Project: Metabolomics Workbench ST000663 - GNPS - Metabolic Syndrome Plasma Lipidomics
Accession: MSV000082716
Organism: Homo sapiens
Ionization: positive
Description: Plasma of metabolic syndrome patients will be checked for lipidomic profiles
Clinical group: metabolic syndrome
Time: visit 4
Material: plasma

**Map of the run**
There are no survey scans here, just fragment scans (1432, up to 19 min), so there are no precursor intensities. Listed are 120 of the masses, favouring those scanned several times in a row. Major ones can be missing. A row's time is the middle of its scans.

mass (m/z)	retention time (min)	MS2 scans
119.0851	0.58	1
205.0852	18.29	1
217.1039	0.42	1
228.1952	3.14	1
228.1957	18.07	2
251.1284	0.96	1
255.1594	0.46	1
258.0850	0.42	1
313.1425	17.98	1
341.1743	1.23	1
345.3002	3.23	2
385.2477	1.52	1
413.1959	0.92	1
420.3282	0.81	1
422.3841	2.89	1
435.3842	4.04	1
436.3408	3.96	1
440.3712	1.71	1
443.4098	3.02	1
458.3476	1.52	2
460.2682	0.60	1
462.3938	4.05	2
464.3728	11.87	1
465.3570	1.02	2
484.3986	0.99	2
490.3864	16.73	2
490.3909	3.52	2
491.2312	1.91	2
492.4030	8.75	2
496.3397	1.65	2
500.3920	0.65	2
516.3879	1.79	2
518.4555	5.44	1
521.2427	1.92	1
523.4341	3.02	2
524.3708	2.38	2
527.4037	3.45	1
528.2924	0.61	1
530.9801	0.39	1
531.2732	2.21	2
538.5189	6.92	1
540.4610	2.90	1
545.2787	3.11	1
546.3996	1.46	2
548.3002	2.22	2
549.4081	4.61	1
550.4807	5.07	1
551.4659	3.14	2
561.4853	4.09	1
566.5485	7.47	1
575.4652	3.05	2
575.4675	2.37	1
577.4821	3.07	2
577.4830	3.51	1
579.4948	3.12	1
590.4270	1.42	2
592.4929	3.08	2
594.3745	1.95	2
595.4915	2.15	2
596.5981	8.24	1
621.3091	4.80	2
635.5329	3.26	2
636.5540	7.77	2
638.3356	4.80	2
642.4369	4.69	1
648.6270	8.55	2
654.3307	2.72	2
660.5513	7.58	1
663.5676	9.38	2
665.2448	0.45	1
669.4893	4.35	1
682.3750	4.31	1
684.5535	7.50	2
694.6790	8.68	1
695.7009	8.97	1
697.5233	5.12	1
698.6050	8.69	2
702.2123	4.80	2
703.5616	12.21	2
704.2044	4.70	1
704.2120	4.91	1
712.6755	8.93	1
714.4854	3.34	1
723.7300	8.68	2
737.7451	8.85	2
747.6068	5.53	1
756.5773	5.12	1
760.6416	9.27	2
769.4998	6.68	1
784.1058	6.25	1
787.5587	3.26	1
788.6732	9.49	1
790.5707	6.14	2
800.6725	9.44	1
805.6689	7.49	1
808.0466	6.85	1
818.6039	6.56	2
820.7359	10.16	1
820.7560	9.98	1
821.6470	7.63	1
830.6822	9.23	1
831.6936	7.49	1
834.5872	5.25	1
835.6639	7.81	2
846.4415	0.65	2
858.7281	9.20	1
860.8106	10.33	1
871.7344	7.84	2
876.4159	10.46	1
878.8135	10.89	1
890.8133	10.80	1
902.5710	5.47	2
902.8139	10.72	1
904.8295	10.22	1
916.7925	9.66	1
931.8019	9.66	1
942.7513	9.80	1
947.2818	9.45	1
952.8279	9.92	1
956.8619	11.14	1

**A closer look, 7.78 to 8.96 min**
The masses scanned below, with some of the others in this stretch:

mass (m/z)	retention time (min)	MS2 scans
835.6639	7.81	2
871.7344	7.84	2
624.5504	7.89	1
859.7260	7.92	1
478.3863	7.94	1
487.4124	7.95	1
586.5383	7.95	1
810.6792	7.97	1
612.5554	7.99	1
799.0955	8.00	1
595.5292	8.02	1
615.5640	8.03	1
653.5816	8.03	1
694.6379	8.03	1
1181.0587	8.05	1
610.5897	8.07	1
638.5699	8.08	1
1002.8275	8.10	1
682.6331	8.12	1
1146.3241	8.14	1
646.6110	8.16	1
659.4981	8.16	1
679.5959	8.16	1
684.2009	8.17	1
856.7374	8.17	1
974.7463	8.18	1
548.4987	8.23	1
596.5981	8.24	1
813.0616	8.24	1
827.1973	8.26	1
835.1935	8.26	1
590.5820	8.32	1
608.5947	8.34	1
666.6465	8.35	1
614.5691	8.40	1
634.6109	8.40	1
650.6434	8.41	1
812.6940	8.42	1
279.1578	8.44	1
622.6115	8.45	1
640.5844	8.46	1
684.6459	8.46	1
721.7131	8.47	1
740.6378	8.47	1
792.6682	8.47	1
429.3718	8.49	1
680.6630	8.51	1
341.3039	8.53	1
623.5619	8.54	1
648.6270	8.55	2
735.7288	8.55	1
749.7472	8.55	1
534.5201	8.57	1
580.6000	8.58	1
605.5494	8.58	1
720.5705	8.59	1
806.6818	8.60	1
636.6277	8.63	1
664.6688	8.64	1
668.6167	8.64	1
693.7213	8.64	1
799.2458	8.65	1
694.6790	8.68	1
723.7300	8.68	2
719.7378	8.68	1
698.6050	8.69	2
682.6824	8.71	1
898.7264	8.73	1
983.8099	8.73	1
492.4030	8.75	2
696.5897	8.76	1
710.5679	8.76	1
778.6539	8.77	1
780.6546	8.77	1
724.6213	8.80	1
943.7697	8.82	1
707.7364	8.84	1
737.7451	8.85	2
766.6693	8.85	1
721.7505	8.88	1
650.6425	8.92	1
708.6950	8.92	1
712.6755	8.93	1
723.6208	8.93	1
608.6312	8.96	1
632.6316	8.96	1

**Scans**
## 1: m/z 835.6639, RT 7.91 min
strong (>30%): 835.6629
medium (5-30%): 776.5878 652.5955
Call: Ion C47H93N2NaO6P+, likely [M+Na]+ of C47H93N2O6P; structure open. (p = 0.75).
Annotated peaks:
835.6629 C47H93N2NaO6P+ (precursor)
776.5878 C44H84NNaO6P+

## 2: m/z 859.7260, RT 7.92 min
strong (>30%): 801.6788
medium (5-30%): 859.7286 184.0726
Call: A weak lead: SM 44:1;O3, C49H99N2O7P, [M+H]+. (p = 0.53).
Annotated peaks:
859.7286 C49H100N2O7P+ (precursor)
184.0726 C5H15NO4P+

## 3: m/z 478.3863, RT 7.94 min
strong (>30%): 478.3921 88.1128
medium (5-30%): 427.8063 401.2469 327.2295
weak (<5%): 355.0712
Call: Best ion formula, uncertain: C29H52NO4+. (p = 0.81). Likely class: Steroids and steroid derivatives.
Annotated peaks:
478.3921 C29H52NO4+ (precursor)
88.1128 C5H14N+

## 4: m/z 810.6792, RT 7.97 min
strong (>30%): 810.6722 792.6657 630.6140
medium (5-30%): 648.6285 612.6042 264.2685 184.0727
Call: A weak lead: HexCer 42:2;O2, C48H91NO8, [M+H]+. (p = 0.55).
Annotated peaks:
810.6722 C48H92NO8+ (precursor)
792.6657 C48H90NO7+
648.6285 C42H82NO3+
630.6140 C42H80NO2+
264.2685 C18H34N+

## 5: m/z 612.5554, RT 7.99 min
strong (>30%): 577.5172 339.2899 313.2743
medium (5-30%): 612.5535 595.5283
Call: Fragments are those of a diacylglycerol. Mass fits DG 16:0_18:1, C37H70O5, as [M+NH4]+.
Annotated peaks:
612.5535 C37H74NO5+ (precursor)
595.5283 C37H71O5+
577.5172 C37H69O4+
339.2899 C21H39O3+
313.2743 C19H37O3+

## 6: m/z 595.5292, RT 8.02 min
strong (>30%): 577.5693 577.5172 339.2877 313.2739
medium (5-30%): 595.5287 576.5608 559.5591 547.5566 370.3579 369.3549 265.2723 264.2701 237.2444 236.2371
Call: Comes out with scan 5, and the two masses fit one molecule, C37H70O5, as [M+NH4]+ there and [M+H]+ here. That would make the ion C37H71O5+.

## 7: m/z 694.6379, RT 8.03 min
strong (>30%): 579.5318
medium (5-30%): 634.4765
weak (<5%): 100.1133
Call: Best ion formula, uncertain: C43H84NO5+. (p = 0.70).
Annotated peaks:
579.5318 C37H71O4+

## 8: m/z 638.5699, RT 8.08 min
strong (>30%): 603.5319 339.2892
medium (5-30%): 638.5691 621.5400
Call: The fragments point to diacylglycerol: DG 18:1_18:1, C39H72O5, [M+NH4]+.
Annotated peaks:
638.5691 C39H76NO5+ (precursor)
603.5319 C39H71O4+
339.2892 C21H39O3+

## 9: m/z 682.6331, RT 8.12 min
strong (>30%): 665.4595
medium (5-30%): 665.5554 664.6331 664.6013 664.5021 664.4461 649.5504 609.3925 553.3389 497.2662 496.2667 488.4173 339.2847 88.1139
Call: Best ion formula, uncertain: C42H84NO5+.

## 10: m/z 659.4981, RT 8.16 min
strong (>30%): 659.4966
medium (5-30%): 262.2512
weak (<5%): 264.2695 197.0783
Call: Comes out with scan 8, and the two masses fit one molecule, C39H72O5, as [M+NH4]+ there and [M+K]+ here. The ion is then C39H72KO5+.

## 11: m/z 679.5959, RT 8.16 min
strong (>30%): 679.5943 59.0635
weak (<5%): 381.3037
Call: Best ion formula, uncertain: C41H79N2O5+. Another ion of the same compound would help confirm this.

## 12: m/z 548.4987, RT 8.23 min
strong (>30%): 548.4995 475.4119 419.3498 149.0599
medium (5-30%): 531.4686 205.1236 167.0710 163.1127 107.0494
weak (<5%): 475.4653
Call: Tentatively Irganox 1076, CCCCCCCCCCCCCCCCCCOC(=O)CCc1cc(C(C)(C)C)c(O)c(C(C)(C)C)c1 or a related isomer (C35H62O3, [M+NH4]+). (p = 0.62).
Annotated peaks:
548.4995 C35H66NO3+ (precursor)
475.4119 C31H55O3+
419.3498 C27H47O3+
205.1236 C13H17O2+
167.0710 C9H11O3+
163.1127 C11H15O+
149.0599 C9H9O2+
107.0494 C7H7O+

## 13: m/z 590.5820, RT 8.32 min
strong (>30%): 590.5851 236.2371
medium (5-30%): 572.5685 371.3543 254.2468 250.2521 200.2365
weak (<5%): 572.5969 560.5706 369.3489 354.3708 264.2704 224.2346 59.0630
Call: Likely the lipid Cer 39:1;O2 (C39H77NO3, [M+H-H2O]+). A better scan would help confirm this. (p = 0.86).
Annotated peaks:
590.5851 C39H76NO2+ (precursor)
354.3708 C23H48NO+
264.2704 C18H34N+
254.2468 C16H32NO+
250.2521 C17H32N+
236.2371 C16H30N+
200.2365 C13H30N+

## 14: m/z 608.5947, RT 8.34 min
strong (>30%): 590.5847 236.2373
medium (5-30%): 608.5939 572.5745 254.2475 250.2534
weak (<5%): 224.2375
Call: Appears at about the same time as scan 13, and together they fit one molecule, C39H77NO3, as [M+H-H2O]+ there and [M+H]+ here. A weak lead: Cer 39:1;O2, C39H77NO3, [M+H]+. (p = 0.62).
Annotated peaks:
608.5939 C39H78NO3+ (precursor)
590.5847 C39H76NO2+
572.5745 C39H74NO+
254.2475 C16H32NO+
250.2534 C17H32N+
236.2373 C16H30N+
224.2375 C15H30N+

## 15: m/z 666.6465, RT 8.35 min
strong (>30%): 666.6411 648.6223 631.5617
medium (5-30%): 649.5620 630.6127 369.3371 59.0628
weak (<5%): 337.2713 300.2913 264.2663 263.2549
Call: Reads as inorganic or metal-containing ion. (p = 0.80)

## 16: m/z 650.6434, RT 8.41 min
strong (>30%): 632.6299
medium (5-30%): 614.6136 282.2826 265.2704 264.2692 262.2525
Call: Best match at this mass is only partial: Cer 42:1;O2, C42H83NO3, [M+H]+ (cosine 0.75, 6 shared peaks). Tentative formulas, best first: C42H84NO3+, score 0.96. If right, neutral C42H83NO3, [M+H]+. Assuming C42H84NO3+: fragments: 632.6299 C42H82NO2+, 264.2692 C18H34N+, 262.2525 C18H32N+.

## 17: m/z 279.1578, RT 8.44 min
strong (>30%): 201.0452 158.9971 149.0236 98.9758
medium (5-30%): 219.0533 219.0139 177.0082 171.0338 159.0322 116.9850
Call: Reads as calcium adduct ion (CaC10H27N2O4+). (p = 0.73)

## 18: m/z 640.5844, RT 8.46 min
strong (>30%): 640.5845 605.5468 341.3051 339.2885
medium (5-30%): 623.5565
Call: diacylglycerol; DG 18:0_18:1; C39H74O5; [M+NH4]+. Chain lengths come from the fragments; sn-positions and double-bond positions are open.
Annotated peaks:
640.5845 C39H78NO5+ (precursor)
623.5565 C39H75O5+
605.5468 C39H73O4+
341.3051 C21H41O3+
339.2885 C21H39O3+

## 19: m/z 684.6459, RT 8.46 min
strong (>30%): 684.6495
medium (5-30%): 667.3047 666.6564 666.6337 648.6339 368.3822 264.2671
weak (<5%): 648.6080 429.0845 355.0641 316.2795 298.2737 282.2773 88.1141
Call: Best ion formula, uncertain: C42H86NO5+.

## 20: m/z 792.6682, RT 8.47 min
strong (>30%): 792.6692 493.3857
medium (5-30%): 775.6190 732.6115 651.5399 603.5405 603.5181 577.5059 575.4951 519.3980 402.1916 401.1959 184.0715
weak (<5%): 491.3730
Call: Best ion formula, uncertain: C48H90NO7+. A better scan would help confirm this. (p = 0.77).
Annotated peaks:
792.6692 C48H90NO7+ (precursor)
732.6115 C45H82NO6+
651.5399 C39H73NO6+•
603.5181 C35H71O7+
577.5059 C33H69O7+
493.3857 C30H53O5+
491.3730 C30H51O5+

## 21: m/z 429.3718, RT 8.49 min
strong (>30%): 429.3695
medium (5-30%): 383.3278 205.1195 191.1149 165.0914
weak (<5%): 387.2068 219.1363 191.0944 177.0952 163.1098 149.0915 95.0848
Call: Best ion formula, uncertain: C29H49O2+. A better scan would help confirm this.

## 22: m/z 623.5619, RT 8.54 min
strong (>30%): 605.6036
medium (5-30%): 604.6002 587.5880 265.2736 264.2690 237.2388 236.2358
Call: Elutes with scan 18, and together they fit one molecule, C39H74O5, as [M+NH4]+ there and [M+H]+ here. That would make the ion C39H75O5+.

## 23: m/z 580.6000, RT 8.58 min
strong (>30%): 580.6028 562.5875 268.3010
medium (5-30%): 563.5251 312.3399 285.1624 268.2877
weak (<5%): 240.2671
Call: Ion formula C38H78NO2+; adduct and structure open.

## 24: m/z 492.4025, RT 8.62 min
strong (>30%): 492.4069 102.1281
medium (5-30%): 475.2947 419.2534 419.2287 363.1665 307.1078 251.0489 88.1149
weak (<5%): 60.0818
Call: Tentative formulas, best first: C30H54NO4+, score 0.33. Low-mass fragments fit 102.1281 C6H16N+.

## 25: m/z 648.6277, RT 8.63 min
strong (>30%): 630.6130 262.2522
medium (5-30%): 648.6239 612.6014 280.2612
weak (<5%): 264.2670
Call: Best ion formula, uncertain: C42H82NO3+. Another ion of the same compound would help confirm this.

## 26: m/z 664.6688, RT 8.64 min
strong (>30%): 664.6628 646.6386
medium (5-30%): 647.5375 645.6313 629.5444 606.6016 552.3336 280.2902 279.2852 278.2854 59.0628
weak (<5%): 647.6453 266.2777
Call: Tentative formulas, best first: C42H86N3O2+, score 0.57; C47H86N+, score 0.31. Assuming C42H86N3O2+: peaks explained: 647.6453 C42H83N2O2+, 278.2854 C19H36N+.

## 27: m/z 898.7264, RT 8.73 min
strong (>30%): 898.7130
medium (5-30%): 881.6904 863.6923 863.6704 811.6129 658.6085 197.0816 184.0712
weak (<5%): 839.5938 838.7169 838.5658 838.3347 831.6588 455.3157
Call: Mass differences fit H2O + NH3 to 863.6923.

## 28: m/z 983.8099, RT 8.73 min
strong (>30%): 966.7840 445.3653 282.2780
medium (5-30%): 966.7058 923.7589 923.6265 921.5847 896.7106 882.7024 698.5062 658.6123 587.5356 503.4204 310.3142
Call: Tentatively CCCCC=CCCCCCCCC(=O)OC(COC=CCCCCCCCCCCC=CCCCCCCCC)COP(=O)(O)OCCNC(=O)CCCCCCCCCCCCCCC or a related isomer (C57H108NO8P, [M+NH4]+). (p = 0.50).
Annotated peaks:
966.7840 C57H109NO8P+
923.7589 C54H104N2O7P+
896.7106 C52H99NO8P+
658.6123 C43H80NO3+
282.2780 C18H36NO+

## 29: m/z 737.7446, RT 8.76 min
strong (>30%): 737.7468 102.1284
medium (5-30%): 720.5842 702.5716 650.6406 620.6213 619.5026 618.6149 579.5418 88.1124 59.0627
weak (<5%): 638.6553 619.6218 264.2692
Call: Low-mass fragments fit 102.1284 C6H16N+, 88.1124 C5H14N+.

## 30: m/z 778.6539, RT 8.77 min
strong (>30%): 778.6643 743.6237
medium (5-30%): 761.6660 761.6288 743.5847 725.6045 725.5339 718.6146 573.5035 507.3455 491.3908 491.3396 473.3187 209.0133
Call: Mass differences fit NH3 to 761.6288.

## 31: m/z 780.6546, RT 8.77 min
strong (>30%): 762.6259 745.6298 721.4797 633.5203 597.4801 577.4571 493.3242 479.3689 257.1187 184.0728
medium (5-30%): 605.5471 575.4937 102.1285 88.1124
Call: Low-mass fragments fit 102.1285 C6H16N+, 88.1124 C5H14N+.

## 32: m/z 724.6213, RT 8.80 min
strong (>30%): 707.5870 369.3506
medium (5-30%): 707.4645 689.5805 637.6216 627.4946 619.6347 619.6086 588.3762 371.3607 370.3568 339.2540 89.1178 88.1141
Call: Best ion formula, uncertain: C47H82NO4+.

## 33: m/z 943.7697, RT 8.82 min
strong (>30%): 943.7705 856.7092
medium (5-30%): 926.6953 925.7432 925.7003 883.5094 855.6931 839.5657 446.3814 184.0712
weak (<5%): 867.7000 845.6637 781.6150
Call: Best ion formula, uncertain: C57H103N2O8+. Another ion of the same compound would help confirm this. (p = 0.74).
Annotated peaks:
943.7705 C57H103N2O8+ (precursor)
925.7432 C57H99NO8+•
855.6931 C56H91N2O4+
845.6637 C50H89N2O8+
446.3814 C25H52NO5+

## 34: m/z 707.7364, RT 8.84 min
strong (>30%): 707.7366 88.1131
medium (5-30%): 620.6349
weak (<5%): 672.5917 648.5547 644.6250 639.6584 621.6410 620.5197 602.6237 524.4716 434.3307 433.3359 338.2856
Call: Tentative formulas, best first: C46H95N2O2+, score 0.23. Low-mass fragments fit 88.1131 C5H14N+.

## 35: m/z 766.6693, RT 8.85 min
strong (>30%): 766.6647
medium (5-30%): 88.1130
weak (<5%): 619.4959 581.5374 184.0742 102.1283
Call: Low-mass fragments fit 102.1283 C6H16N+, 88.1130 C5H14N+.

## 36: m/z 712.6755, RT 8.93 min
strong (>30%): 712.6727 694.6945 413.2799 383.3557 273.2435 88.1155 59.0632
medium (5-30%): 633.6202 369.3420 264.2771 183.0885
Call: Best ion formula, uncertain: C44H90NO5+. A better scan would help confirm this.

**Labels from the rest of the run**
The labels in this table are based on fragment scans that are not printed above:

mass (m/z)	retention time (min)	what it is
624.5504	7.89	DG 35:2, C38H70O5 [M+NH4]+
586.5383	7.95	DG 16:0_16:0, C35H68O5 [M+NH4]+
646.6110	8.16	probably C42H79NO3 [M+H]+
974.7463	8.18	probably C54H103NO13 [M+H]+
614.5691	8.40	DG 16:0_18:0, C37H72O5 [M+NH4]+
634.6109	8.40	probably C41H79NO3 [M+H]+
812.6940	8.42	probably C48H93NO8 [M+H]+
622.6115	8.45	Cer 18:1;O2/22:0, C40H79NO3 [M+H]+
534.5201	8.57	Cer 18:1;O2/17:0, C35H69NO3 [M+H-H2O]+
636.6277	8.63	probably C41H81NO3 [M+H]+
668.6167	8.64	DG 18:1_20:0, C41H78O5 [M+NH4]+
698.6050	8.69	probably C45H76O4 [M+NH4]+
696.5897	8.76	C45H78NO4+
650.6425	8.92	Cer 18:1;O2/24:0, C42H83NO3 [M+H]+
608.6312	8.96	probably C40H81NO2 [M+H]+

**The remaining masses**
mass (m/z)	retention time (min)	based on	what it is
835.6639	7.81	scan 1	probably C47H93N2O6P [M+Na]+
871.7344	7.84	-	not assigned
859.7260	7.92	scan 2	tentatively SM 44:1;O3, C49H99N2O7P [M+H]+
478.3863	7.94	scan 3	tentatively C29H52NO4+
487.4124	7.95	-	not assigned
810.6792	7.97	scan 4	tentatively HexCer 42:2;O2, C48H91NO8 [M+H]+
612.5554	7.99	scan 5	DG 16:0_18:1, C37H70O5 [M+NH4]+
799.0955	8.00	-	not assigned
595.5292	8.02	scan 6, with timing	probably [M+H]+ of the molecule that gives 612.5554 (DG 16:0_18:1)
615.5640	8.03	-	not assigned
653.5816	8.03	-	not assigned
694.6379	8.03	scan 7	tentatively C43H84NO5+
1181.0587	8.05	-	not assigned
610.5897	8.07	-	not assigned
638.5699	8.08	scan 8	DG 18:1_18:1, C39H72O5 [M+NH4]+
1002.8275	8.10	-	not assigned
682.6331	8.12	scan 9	tentatively C42H84NO5+
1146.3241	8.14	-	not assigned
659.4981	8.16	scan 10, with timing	probably [M+K]+ of the molecule that gives 638.5699 (DG 18:1_18:1)
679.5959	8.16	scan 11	tentatively C41H79N2O5+
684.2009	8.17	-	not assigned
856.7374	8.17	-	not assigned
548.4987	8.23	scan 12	tentatively Irganox 1076 or an isomer, C35H62O3 [M+NH4]+, usually a lab contaminant
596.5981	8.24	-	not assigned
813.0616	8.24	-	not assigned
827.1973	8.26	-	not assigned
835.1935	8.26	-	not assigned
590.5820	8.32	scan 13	likely Cer 39:1;O2, C39H77NO3 [M+H-H2O]+
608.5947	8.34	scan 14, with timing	probably [M+H]+ of the molecule that gives 590.5820 (likely Cer 39:1;O2)
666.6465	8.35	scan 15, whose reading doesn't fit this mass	not assigned
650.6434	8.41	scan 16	not assigned
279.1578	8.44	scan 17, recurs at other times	probably a calcium adduct ion (perhaps background, or a peak's tail)
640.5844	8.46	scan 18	DG 18:0_18:1, C39H74O5 [M+NH4]+
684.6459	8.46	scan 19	tentatively C42H86NO5+
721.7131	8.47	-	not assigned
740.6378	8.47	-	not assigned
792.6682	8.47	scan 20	tentatively C48H90NO7+
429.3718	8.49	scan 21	tentatively C29H49O2+
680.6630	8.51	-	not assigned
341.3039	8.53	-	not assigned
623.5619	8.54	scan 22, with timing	probably [M+H]+ of the molecule that gives 640.5844 (DG 18:0_18:1)
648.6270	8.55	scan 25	tentatively C42H82NO3+
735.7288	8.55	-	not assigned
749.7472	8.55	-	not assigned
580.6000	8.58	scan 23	probably C38H78NO2+
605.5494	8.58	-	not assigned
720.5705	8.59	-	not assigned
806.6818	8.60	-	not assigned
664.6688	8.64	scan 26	not assigned
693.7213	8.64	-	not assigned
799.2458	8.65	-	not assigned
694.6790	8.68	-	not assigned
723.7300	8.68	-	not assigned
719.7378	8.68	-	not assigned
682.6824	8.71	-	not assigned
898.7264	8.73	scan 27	not assigned
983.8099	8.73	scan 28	tentatively CCCCC=CCCCCCCCC(=O)OC(COC=CCCCCCCCCCCC=CCCCCCCCC)COP(=O)(O)OCCNC(=O)CCCCCCCCCCCCCCC or an isomer, C57H108NO8P [M+NH4]+
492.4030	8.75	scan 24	not assigned
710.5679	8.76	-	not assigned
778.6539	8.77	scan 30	not assigned
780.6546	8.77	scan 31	not assigned
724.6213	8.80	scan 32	tentatively C47H82NO4+
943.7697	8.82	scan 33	tentatively C57H103N2O8+
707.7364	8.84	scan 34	not assigned
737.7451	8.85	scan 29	not assigned
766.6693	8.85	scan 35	not assigned
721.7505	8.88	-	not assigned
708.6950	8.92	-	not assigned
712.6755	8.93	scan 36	tentatively C44H90NO5+
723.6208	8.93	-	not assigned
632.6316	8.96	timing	probably [M+H-H2O]+ of the molecule that gives 650.6425 (Cer 18:1;O2/24:0)

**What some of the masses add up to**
- At 7.99 min, 2 masses probably come from one molecule, DG 16:0_18:1 (C37H70O5): 612.5554 [M+NH4]+ and 595.5292 [M+H]+.
- At 8.08 min, 2 masses probably come from one molecule, DG 18:1_18:1 (C39H72O5): 638.5699 [M+NH4]+ and 659.4981 [M+K]+.
- At 8.32 min, 2 masses probably come from one molecule, likely Cer 39:1;O2 (C39H77NO3): 590.5820 [M+H-H2O]+ and 608.5947 [M+H]+.
- At 8.46 min, 2 masses probably come from one molecule, DG 18:0_18:1 (C39H74O5): 640.5844 [M+NH4]+ and 623.5619 [M+H]+.
- At 8.92 min, 2 masses probably come from one molecule, Cer 18:1;O2/24:0 (C42H83NO3): 650.6425 [M+H]+ and 632.6316 [M+H-H2O]+.